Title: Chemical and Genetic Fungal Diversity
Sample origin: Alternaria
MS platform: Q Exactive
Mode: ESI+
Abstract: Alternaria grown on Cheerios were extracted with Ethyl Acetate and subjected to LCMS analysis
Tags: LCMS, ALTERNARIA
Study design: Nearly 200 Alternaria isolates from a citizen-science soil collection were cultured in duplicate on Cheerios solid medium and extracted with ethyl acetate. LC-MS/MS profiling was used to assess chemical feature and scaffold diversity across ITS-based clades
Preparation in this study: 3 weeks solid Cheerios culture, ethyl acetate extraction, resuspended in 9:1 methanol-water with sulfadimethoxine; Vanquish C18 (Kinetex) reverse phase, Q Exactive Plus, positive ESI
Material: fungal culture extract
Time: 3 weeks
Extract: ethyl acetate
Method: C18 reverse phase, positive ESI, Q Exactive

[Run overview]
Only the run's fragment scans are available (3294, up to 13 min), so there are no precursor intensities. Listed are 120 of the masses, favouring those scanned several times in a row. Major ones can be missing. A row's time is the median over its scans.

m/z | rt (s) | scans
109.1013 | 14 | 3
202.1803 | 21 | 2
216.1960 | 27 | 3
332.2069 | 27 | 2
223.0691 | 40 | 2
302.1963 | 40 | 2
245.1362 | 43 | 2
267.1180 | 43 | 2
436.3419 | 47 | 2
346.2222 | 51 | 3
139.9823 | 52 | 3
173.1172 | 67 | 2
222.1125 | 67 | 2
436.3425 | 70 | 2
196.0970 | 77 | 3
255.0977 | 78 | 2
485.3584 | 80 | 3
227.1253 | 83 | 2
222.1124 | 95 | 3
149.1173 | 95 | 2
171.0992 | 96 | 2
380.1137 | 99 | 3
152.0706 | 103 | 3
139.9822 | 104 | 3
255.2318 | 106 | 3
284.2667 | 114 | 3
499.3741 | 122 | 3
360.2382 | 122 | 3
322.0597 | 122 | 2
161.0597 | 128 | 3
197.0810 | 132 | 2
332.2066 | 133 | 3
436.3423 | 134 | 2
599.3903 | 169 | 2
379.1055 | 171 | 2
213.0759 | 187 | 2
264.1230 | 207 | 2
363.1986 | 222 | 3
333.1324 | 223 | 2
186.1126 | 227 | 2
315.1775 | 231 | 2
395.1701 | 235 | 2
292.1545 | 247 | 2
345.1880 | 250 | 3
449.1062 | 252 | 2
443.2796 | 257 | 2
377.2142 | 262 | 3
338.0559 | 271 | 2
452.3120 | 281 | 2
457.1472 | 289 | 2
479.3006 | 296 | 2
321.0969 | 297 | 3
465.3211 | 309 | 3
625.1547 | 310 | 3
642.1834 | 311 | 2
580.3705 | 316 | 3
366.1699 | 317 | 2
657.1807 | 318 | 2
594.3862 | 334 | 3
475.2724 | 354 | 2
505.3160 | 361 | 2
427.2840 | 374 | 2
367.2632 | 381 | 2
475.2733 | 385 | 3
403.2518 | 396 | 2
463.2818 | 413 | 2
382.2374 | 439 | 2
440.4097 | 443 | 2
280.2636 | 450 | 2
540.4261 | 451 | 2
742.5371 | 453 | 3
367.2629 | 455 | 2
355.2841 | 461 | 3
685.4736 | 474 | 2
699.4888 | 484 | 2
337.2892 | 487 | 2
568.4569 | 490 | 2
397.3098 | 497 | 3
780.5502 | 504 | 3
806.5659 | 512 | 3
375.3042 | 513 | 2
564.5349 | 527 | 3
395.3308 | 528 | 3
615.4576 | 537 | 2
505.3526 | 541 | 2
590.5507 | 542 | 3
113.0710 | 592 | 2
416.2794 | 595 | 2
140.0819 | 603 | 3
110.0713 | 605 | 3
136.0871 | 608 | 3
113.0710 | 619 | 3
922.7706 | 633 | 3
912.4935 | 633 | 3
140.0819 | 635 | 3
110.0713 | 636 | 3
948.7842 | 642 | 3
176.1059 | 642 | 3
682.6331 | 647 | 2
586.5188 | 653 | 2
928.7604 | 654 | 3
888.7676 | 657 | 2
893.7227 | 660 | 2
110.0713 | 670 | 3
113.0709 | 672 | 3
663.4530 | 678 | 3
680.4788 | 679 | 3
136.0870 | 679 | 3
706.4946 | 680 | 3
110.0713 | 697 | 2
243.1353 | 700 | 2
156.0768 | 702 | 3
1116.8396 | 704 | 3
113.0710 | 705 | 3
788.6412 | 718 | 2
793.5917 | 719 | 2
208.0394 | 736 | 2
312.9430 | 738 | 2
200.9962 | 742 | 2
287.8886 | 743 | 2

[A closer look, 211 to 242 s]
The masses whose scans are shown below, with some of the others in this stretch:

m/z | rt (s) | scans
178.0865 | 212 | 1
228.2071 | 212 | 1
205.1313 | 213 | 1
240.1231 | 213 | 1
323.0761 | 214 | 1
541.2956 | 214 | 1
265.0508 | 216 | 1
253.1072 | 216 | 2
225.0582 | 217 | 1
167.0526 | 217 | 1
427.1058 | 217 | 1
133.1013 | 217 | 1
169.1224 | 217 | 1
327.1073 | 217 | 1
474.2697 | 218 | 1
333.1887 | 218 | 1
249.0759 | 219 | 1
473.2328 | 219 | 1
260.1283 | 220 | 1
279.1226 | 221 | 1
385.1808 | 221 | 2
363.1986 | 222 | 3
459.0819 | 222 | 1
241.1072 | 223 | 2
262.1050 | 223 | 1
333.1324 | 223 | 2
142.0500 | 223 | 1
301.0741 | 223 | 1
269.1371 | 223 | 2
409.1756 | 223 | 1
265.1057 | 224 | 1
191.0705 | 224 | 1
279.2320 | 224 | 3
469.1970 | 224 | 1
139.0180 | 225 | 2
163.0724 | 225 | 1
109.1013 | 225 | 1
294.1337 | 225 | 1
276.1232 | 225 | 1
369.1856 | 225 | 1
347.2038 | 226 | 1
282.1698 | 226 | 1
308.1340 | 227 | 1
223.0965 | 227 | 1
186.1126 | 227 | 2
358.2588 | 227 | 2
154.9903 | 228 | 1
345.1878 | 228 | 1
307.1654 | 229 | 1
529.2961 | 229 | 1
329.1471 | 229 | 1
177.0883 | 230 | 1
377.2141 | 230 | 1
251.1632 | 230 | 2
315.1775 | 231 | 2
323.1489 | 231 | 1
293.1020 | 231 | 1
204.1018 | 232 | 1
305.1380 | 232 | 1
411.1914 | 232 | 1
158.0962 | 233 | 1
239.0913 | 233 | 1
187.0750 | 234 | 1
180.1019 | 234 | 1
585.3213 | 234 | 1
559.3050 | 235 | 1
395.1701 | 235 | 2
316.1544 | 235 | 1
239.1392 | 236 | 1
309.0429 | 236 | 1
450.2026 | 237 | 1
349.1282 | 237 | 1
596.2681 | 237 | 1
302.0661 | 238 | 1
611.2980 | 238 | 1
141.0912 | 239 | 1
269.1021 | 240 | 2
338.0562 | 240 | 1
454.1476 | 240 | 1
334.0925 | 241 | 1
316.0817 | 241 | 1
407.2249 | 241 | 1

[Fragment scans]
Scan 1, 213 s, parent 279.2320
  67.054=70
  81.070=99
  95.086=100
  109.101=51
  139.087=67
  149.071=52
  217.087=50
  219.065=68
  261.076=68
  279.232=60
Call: Small ions: 109.101 C8H13+, 95.086 C7H11+, 81.070 C6H9+, 67.054 C5H7+. No confident formula. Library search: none.

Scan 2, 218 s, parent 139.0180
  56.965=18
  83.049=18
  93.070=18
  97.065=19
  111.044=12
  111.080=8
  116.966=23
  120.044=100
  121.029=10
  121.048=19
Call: No confident formula. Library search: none.

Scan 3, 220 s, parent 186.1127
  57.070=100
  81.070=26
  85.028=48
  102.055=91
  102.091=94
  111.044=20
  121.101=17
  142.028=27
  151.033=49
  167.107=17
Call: Ion C9H16NO3+, likely [M+H]+ of C9H15NO3; structure open. Estimated probability 0.80.
Annotated peaks:
- 111.044 = C6H7O2+ (C3H9NO lost)
- 102.091 = C5H12NO+ (C4H4O2 lost)
- 102.055 = C4H8NO2+ (C5H8O lost)
- 85.028 = C4H5O2+
- 81.070 = C6H9+
- 57.070 = C4H9+
Structure candidates for C9H15NO3 [M+H]+, most likely first:
- CC(=O)CC(=O)NC(=O)CC(C)C (in silico): 0.07
- 2-methyl-N-(3-oxobutanoyl)butanamide, CCC(C)C(=O)NC(=O)CC(C)=O: 0.06
- N-(3-oxobutanoyl)pentanamide, CCCCC(=O)NC(=O)CC(C)=O: 0.04
- something else: 0.83

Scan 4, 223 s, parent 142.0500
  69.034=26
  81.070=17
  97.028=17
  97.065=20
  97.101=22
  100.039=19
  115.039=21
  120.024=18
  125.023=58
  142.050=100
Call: Composition C6H8NO3+; not identified further. Estimated probability 0.99.
Annotated peaks:
- 142.050 = precursor
- 125.023 = C6H5O3+ (NH3 lost)
- 115.039 = C5H7O3+ (HCN lost)
- 100.039 = C4H6NO2+ (C2H2O lost)
- 97.028 = C5H5O2+ (CH3NO lost)
- 69.034 = C4H5O+ (C2H3NO2 lost)

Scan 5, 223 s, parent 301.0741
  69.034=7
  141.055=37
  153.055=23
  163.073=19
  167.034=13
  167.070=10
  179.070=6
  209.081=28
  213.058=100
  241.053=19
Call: Ion C13H17O6S+, likely [M+H]+ of C13H16O6S; structure open. Estimated probability 0.98. Likely class: Organooxygen compounds.
Annotated peaks:
- 241.053 = C11H13O4S+ (C2H4O2 lost)
- 213.058 = C10H13O3S+ (C3H4O3 lost)
- 209.081 = C11H13O4+ (C2H4O2S lost)
- 179.070 = C10H11O3+
- 167.070 = C9H11O3+
- 167.034 = C8H7O4+
- 153.055 = C8H9O3+
- 141.055 = C7H9O3+
- 69.034 = C4H5O+
Structure candidates for C13H16O6S [M+H]+, most likely first:
- COc1cc(=O)oc(C)c1C(=O)CC(C)SCC(=O)O (in silico): 0.08
- COc1cc(=O)oc(C)c1C(=O)C(OC(C)=O)C(C)S (in silico): 0.03
- something else: 0.89

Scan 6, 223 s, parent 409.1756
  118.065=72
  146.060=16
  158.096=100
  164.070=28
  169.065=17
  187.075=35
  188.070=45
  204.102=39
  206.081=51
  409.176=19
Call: Composition C23H25N2O5+; not identified further. Estimated probability 0.94.
Annotated peaks:
- 409.176 = precursor
- 206.081 = C11H12NO3+
- 204.102 = C12H14NO2+
- 188.070 = C11H10NO2+
- 187.075 = C12H11O2+
- 169.065 = C12H9O+
- 164.070 = C9H10NO2+
- 158.096 = C11H12N+
- 146.060 = C9H8NO+
- 118.065 = C8H8N+

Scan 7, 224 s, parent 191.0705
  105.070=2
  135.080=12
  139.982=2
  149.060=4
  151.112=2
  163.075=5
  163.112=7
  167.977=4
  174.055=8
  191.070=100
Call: Composition C11H11O3+; not identified further. Estimated probability 0.99.
Annotated peaks:
- 191.070 = precursor
- 163.075 = C10H11O2+ (CO lost)
- 149.060 = C9H9O2+ (C2H2O lost)
- 135.080 = C9H11O+ (C2O2 lost)
- 105.070 = C8H9+ (C3H2O3 lost)

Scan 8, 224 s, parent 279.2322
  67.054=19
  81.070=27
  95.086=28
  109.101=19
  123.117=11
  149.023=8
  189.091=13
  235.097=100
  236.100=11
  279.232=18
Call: Composition C18H31O2+; not identified further.

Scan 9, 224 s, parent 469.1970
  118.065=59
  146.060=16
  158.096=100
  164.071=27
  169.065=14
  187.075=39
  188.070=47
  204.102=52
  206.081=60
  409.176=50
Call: Composition C25H29N2O7+; not identified further. Estimated probability 0.95. Likely class: Carboxylic acids and derivatives.
Annotated peaks:
- 409.176 = C23H25N2O5+ (C2H4O2 lost)
- 206.081 = C11H12NO3+
- 204.102 = C12H14NO2+
- 188.070 = C11H10NO2+
- 187.075 = C12H11O2+
- 169.065 = C12H9O+
- 164.071 = C9H10NO2+
- 158.096 = C11H12N+
- 146.060 = C9H8NO+
- 118.065 = C8H8N+

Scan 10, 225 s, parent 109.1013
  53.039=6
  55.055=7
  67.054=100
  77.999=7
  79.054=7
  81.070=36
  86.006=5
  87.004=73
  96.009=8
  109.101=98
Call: Composition C8H13+; not identified further. Estimated probability 1.00.
Annotated peaks:
- 109.101 = precursor
- 81.070 = C6H9+ (C2H4 lost)
- 79.054 = C6H7+ (C2H6 lost)
- 67.054 = C5H7+ (C3H6 lost)
- 55.055 = C4H7+ (C4H6 lost)
- 53.039 = C4H5+ (C4H8 lost)

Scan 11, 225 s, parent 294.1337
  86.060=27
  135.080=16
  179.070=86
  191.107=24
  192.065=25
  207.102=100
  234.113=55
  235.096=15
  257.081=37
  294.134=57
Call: Composition C15H20NO5+; not identified further. Estimated probability 1.00.
Annotated peaks:
- 294.134 = precursor
- 235.096 = C13H15O4+ (C2H5NO lost)
- 234.113 = C13H16NO3+ (C2H4O2 lost)
- 207.102 = C12H15O3+ (C3H5NO2 lost)
- 192.065 = C10H10NO3+
- 191.107 = C12H15O2+
- 179.070 = C10H11O3+
- 135.080 = C9H11O+
- 86.060 = C4H8NO+

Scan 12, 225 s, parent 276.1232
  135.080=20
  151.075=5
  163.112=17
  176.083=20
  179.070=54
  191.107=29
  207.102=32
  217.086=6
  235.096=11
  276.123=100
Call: Composition C15H18NO4+; not identified further. Estimated probability 0.97.
Annotated peaks:
- 276.123 = precursor
- 235.096 = C13H15O4+ (C2H3N lost)
- 217.086 = C13H13O3+ (C2H5NO lost)
- 207.102 = C12H15O3+ (C3H3NO lost)
- 191.107 = C12H15O2+ (C3H3NO2 lost)
- 179.070 = C10H11O3+ (C5H7NO lost)
- 176.083 = C11H12O2+•
- 163.112 = C11H15O+
- 151.075 = C9H11O2+
- 135.080 = C9H11O+

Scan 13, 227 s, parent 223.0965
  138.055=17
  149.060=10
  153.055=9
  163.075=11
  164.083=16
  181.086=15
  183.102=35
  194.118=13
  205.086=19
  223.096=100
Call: Ion C12H15O4+, likely [M+H]+ of C12H14O4; structure open. Estimated probability 0.85.
Annotated peaks:
- 223.096 = precursor
- 205.086 = C12H13O3+ (H2O lost)
- 181.086 = C10H13O3+ (C2H2O lost)
- 164.083 = C10H12O2+•
- 163.075 = C10H11O2+ (C2H4O2 lost)
- 153.055 = C8H9O3+ (C4H6O lost)
- 149.060 = C9H9O2+ (C3H6O2 lost)

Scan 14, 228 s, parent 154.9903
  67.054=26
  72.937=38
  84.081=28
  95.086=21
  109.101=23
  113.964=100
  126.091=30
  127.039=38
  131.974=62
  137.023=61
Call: Reads as iron adduct ion (FeC4H7N2O+). Estimated probability 0.93.

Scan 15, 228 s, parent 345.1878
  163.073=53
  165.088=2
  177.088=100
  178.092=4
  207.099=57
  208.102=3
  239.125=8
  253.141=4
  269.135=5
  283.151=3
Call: Ranked ion formulas (unconfirmed): C15H30NaO7+ 0.12. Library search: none.

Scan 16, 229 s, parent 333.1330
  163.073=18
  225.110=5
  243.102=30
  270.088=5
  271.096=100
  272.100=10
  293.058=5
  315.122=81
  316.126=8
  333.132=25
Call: Ion C18H21O6+, likely [M+H]+ of C18H20O6; structure open. Estimated probability 0.93.
Annotated peaks:
- 333.132 = precursor
- 315.122 = C18H19O5+ (H2O lost)
- 271.096 = C16H15O4+ (C2H6O2 lost)
- 243.102 = C15H15O3+ (C3H6O3 lost)

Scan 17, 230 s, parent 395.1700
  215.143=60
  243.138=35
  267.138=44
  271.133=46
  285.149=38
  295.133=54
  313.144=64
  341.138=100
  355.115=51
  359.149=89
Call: Ion C20H27O8+, likely [M+H]+ of C20H26O8; structure open. Estimated probability 0.97.
Annotated peaks:
- 359.149 = C20H23O6+ (2 H2O lost)
- 341.138 = C20H21O5+ (3 H2O lost)
- 313.144 = C19H21O4+
- 295.133 = C19H19O3+
- 285.149 = C18H21O3+
- 271.133 = C17H19O3+
- 267.138 = C18H19O2+
- 243.138 = C16H19O2+
- 215.143 = C15H19O+

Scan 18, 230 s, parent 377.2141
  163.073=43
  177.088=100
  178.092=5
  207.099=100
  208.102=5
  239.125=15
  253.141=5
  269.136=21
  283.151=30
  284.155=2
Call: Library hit: COCN(CO)c1nc(N(COC)COC)nc(N(COC)COC)n1; C14H28N6O6; [M+H]+.
Annotated peaks:
- 283.151 = C11H19N6O3+
- 207.099 = C8H11N6O+
- 177.088 = C7H9N6+
- 163.073 = C6H7N6+

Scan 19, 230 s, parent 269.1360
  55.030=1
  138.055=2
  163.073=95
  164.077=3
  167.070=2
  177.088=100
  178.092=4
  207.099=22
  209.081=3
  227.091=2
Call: Composition C12H22NaO5+; not identified further. Another ion of the same compound would help confirm this. Estimated probability 0.92.
Annotated peaks:
- 207.099 = C10H16NaO3+ (C2H6O2 lost)
- 177.088 = C9H14NaO2+ (C3H8O3 lost)
- 163.073 = C8H12NaO2+

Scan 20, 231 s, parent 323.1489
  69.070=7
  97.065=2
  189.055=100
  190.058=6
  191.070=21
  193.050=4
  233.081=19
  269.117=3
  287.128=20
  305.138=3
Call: Ion C17H23O6+, likely [M+H]+ of C17H22O6; structure open. Estimated probability 0.99.
Annotated peaks:
- 287.128 = C17H19O4+ (2 H2O lost)
- 233.081 = C13H13O4+ (C4H10O2 lost)
- 193.050 = C10H9O4+
- 191.070 = C11H11O3+
- 189.055 = C11H9O3+
- 69.070 = C5H9+

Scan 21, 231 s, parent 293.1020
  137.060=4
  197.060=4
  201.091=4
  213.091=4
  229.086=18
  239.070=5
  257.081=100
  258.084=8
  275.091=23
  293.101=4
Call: C15H16O6, [M+H]+: Altenuene or an isomer (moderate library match). COc1cc(O)c2c(c1)C1=CC(O)C(O)CC1(C)OC2=O.
Annotated peaks:
- 293.101 = precursor
- 275.091 = C15H15O5+ (H2O lost)
- 257.081 = C15H13O4+ (2 H2O lost)
- 239.070 = C15H11O3+ (3 H2O lost)
- 229.086 = C14H13O3+ (CH2O2 + H2O lost)
- 213.091 = C14H13O2+ (CH4O4 lost)
- 201.091 = C13H13O2+ (C2H4O4 lost)
- 197.060 = C13H9O2+

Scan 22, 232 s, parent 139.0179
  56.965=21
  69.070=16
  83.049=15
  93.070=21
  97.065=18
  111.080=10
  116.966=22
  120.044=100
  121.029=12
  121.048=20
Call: Reads as calcium adduct ion (CaC4H7N2O+). This scan alone may not settle the call. Estimated probability 0.77.

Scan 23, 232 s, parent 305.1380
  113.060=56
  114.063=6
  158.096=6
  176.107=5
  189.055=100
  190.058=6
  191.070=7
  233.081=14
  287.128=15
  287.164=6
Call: Appears at about the same time as scan 20, and together they fit one molecule, C17H22O6, as [M+H]+ there and [M+H-H2O]+ here. That would make the ion C17H21O5+.
Annotated peaks:
- 287.128 = C17H19O4+ (H2O lost)
- 233.081 = C13H13O4+ (C4H8O lost)
- 191.070 = C11H11O3+
- 189.055 = C11H9O3+
- 113.060 = C6H9O2+

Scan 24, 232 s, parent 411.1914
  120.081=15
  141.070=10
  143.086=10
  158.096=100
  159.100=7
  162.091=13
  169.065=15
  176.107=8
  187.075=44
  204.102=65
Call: Ion C23H27N2O5+, likely [M+H]+ of C23H26N2O5; structure open. Estimated probability 0.97. Likely class: Carboxylic acids and derivatives.
Annotated peaks:
- 204.102 = C12H14NO2+
- 187.075 = C12H11O2+
- 176.107 = C11H14NO+
- 169.065 = C12H9O+
- 162.091 = C10H12NO+
- 158.096 = C11H12N+
- 143.086 = C11H11+
- 141.070 = C11H9+
- 120.081 = C8H10N+

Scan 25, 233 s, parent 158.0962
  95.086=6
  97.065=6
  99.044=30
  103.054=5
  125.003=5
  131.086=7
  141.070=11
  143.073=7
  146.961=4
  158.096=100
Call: Best ion formula, uncertain: C11H12N+.

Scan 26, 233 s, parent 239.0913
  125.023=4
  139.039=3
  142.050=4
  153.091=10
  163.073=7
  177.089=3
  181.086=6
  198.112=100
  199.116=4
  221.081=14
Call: Ion C12H15O5+, likely [M+H]+ of C12H14O5; structure open. Some main peaks are unassigned, so the spectrum may be mixed.

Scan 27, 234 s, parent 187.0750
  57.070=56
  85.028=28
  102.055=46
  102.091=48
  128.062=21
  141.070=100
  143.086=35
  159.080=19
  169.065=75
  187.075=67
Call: Ion C12H11O2+, likely [M+H]+ of C12H10O2; structure open. Estimated probability 0.82.
Annotated peaks:
- 187.075 = precursor
- 169.065 = C12H9O+ (H2O lost)
- 159.080 = C11H11O+ (CO lost)
- 143.086 = C11H11+ (CO2 lost)
- 141.070 = C11H9+ (CH2O2 lost)
- 128.062 = C10H8+•
- 85.028 = C4H5O2+

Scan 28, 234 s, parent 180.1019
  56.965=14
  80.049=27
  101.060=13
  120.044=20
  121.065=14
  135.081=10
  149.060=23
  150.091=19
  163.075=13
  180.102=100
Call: Composition C10H14NO2+; not identified further. Estimated probability 0.99.
Annotated peaks:
- 180.102 = precursor
- 163.075 = C10H11O2+ (NH3 lost)
- 150.091 = C9H12NO+ (CH2O lost)
- 149.060 = C9H9O2+ (CH5N lost)
- 135.081 = C9H11O+ (CH3NO lost)
- 121.065 = C8H9O+ (C2H5NO lost)
- 120.044 = C7H6NO+ (C3H8O lost)
- 101.060 = C5H9O2+ (C5H5N lost)
- 80.049 = C5H6N+

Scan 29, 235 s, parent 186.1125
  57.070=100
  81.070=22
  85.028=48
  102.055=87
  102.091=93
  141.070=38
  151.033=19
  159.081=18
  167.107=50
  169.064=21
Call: Ion C9H16NO3+, likely [M+H]+ of C9H15NO3; structure open. Estimated probability 0.79.
Annotated peaks:
- 102.091 = C5H12NO+ (C4H4O2 lost)
- 102.055 = C4H8NO2+ (C5H8O lost)
- 85.028 = C4H5O2+
- 81.070 = C6H9+
- 57.070 = C4H9+
Structure candidates for C9H15NO3 [M+H]+, most likely first:
- CC(=O)CC(=O)NC(=O)CC(C)C (in silico): 0.07
- 2-methyl-N-(3-oxobutanoyl)butanamide, CCC(C)C(=O)NC(=O)CC(C)=O: 0.06
- N-(3-oxobutanoyl)pentanamide, CCCCC(=O)NC(=O)CC(C)=O: 0.04
- something else: 0.83

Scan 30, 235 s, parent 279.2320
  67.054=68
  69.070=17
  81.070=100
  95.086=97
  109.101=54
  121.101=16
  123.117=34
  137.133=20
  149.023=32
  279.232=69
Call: Composition C18H31O2+; not identified further. Estimated probability 1.00. Likely class: Fatty Acyls. Possibly formed in the source.
Annotated peaks:
- 279.232 = precursor
- 137.133 = C10H17+
- 123.117 = C9H15+
- 121.101 = C9H13+
- 109.101 = C8H13+
- 95.086 = C7H11+
- 81.070 = C6H9+
- 69.070 = C5H9+
- 67.054 = C5H7+

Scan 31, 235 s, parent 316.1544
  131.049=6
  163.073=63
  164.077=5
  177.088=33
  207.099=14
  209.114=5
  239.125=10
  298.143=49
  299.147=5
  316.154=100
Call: Ion C18H22NO4+, likely [M+H]+ of C18H21NO4; structure open.

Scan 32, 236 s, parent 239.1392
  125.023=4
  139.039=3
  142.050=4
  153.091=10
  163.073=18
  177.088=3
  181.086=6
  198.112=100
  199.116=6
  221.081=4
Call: Best ion formula, uncertain: C12H19N2O3+. Estimated probability 0.87.
Annotated peaks:
- 198.112 = C10H16NO3+ (C2H3N lost)
- 181.086 = C10H13O3+ (C2H6N2 lost)
- 153.091 = C9H13O2+ (C3H6N2O lost)
- 142.050 = C6H8NO3+ (C6H11N lost)
- 125.023 = C6H5O3+

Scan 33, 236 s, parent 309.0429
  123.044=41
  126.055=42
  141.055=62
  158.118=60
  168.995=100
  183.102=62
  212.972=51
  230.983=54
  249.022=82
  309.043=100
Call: Mass differences fit C2H4O2 to 249.022. Small ions: 141.055 C7H9O3+, 123.044 C7H7O2+. No confident formula. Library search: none.

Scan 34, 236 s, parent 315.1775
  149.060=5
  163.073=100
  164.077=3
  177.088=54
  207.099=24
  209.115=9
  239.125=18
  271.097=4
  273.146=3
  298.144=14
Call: Best ion formula, uncertain: C12H23N6O4+. Another ion of the same compound would help confirm this. Estimated probability 0.90.
Annotated peaks:
- 239.125 = C9H15N6O2+ (C3H8O2 lost)
- 209.115 = C8H13N6O+
- 163.073 = C6H7N6+

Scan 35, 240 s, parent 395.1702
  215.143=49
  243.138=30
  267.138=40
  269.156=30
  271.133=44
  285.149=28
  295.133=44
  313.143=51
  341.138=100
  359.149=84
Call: Ion C20H27O8+, likely [M+H]+ of C20H26O8; structure open. Estimated probability 0.99.
Annotated peaks:
- 359.149 = C20H23O6+ (2 H2O lost)
- 341.138 = C20H21O5+ (3 H2O lost)
- 313.143 = C19H21O4+
- 295.133 = C19H19O3+
- 285.149 = C18H21O3+
- 271.133 = C17H19O3+
- 267.138 = C18H19O2+
- 243.138 = C16H19O2+
- 215.143 = C15H19O+

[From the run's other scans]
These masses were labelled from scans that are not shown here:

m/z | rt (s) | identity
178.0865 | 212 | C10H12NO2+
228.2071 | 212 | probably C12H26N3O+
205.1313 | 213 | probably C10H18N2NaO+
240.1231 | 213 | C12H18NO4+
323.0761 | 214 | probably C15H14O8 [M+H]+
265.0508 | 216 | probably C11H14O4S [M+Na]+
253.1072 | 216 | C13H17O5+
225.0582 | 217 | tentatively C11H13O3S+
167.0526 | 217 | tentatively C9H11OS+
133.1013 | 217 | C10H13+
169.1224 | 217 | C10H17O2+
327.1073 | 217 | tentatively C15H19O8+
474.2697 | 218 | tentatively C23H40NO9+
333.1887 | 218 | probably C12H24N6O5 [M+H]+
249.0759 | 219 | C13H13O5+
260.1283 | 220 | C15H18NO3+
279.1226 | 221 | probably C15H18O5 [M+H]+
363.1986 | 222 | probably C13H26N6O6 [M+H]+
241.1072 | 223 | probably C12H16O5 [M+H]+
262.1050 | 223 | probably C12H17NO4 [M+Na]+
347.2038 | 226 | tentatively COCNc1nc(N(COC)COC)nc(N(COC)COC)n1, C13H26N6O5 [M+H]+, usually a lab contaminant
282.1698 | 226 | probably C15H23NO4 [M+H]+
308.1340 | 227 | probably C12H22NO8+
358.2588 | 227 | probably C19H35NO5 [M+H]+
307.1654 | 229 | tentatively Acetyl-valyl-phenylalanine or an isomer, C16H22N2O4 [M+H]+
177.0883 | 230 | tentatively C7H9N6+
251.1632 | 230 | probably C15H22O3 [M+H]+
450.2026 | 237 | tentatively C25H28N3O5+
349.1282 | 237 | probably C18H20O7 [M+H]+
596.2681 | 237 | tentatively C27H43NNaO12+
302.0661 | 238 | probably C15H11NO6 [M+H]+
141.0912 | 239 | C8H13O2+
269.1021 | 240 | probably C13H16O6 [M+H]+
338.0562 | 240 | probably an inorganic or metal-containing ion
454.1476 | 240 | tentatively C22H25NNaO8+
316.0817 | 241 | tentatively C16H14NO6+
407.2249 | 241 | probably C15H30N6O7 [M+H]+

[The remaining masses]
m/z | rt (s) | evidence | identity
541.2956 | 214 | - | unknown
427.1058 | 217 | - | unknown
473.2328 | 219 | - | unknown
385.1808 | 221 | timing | probably [M+Na]+ of the molecule that gives 363.1986 (C13H26N6O6)
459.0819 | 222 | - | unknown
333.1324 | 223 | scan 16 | probably C18H20O6 [M+H]+
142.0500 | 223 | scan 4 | C6H8NO3+
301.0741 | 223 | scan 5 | probably C13H16O6S [M+H]+
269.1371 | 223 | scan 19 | probably C12H22NaO5+
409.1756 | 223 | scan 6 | C23H25N2O5+
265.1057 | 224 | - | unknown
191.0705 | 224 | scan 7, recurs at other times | C11H11O3+ (perhaps background, or a peak's tail)
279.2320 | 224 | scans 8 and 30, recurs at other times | probably C18H31O2+ (perhaps background, or a peak's tail)
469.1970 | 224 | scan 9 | C25H29N2O7+
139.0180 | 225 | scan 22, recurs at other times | probably a calcium adduct ion (perhaps background, or a peak's tail)
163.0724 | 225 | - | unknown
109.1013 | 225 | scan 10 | C8H13+
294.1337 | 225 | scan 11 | C15H20NO5+
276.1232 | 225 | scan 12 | C15H18NO4+
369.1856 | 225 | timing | probably [M+Na]+ of the molecule that gives 347.2038 (tentatively COCNc1nc(N(COC)COC)nc(N(COC)COC)n1), usually a lab contaminant
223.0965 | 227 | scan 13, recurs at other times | probably C12H14O4 [M+H]+ (perhaps background, or a peak's tail)
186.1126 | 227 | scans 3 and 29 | probably C9H15NO3 [M+H]+
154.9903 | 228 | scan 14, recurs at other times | probably an iron adduct ion (perhaps background, or a peak's tail)
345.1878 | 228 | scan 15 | unknown
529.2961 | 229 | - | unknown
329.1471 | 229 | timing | probably [M+Na]+ of the molecule that gives 307.1654 (tentatively Acetyl-valyl-phenylalanine or an isomer)
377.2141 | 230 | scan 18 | putatively COCN(CO)c1nc(N(COC)COC)nc(N(COC)COC)n1, C14H28N6O6 [M+H]+, usually a lab contaminant
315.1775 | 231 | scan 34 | tentatively C12H23N6O4+
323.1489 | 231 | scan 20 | probably C17H22O6 [M+H]+
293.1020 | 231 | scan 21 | tentatively Altenuene or an isomer, C15H16O6 [M+H]+
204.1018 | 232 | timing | probably [M+NH4]+ of the molecule that gives 187.0750 (C12H10O2)
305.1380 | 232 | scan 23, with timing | probably [M+H-H2O]+ of the molecule that gives 323.1489 (C17H22O6)
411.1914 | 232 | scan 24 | probably C23H26N2O5 [M+H]+
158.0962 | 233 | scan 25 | tentatively C11H12N+
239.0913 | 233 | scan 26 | probably C12H14O5 [M+H]+ (the spectrum may be mixed)
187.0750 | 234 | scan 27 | probably C12H10O2 [M+H]+
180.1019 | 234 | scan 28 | C10H14NO2+
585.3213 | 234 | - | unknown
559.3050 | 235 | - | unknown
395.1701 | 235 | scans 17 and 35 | probably C20H26O8 [M+H]+
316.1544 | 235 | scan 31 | probably C18H21NO4 [M+H]+
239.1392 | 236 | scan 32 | tentatively C12H19N2O3+
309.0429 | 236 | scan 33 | unknown
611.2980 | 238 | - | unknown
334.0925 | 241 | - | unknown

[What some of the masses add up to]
- At 222 s, 2 masses probably come from one molecule, C13H26N6O6: 363.1986 [M+H]+ and 385.1808 [M+Na]+.
- At 226 s, 2 masses probably come from one molecule, tentatively COCNc1nc(N(COC)COC)nc(N(COC)COC)n1 (C13H26N6O5), usually a lab contaminant: 347.2038 [M+H]+ and 369.1856 [M+Na]+.
- At 229 s, 2 masses probably come from one molecule, tentatively Acetyl-valyl-phenylalanine or an isomer (C16H22N2O4): 307.1654 [M+H]+ and 329.1471 [M+Na]+.
- At 231 s, 2 masses probably come from one molecule, C17H22O6: 323.1489 [M+H]+ and 305.1380 [M+H-H2O]+.
- At 234 s, 2 masses probably come from one molecule, C12H10O2: 187.0750 [M+H]+ and 204.1018 [M+NH4]+.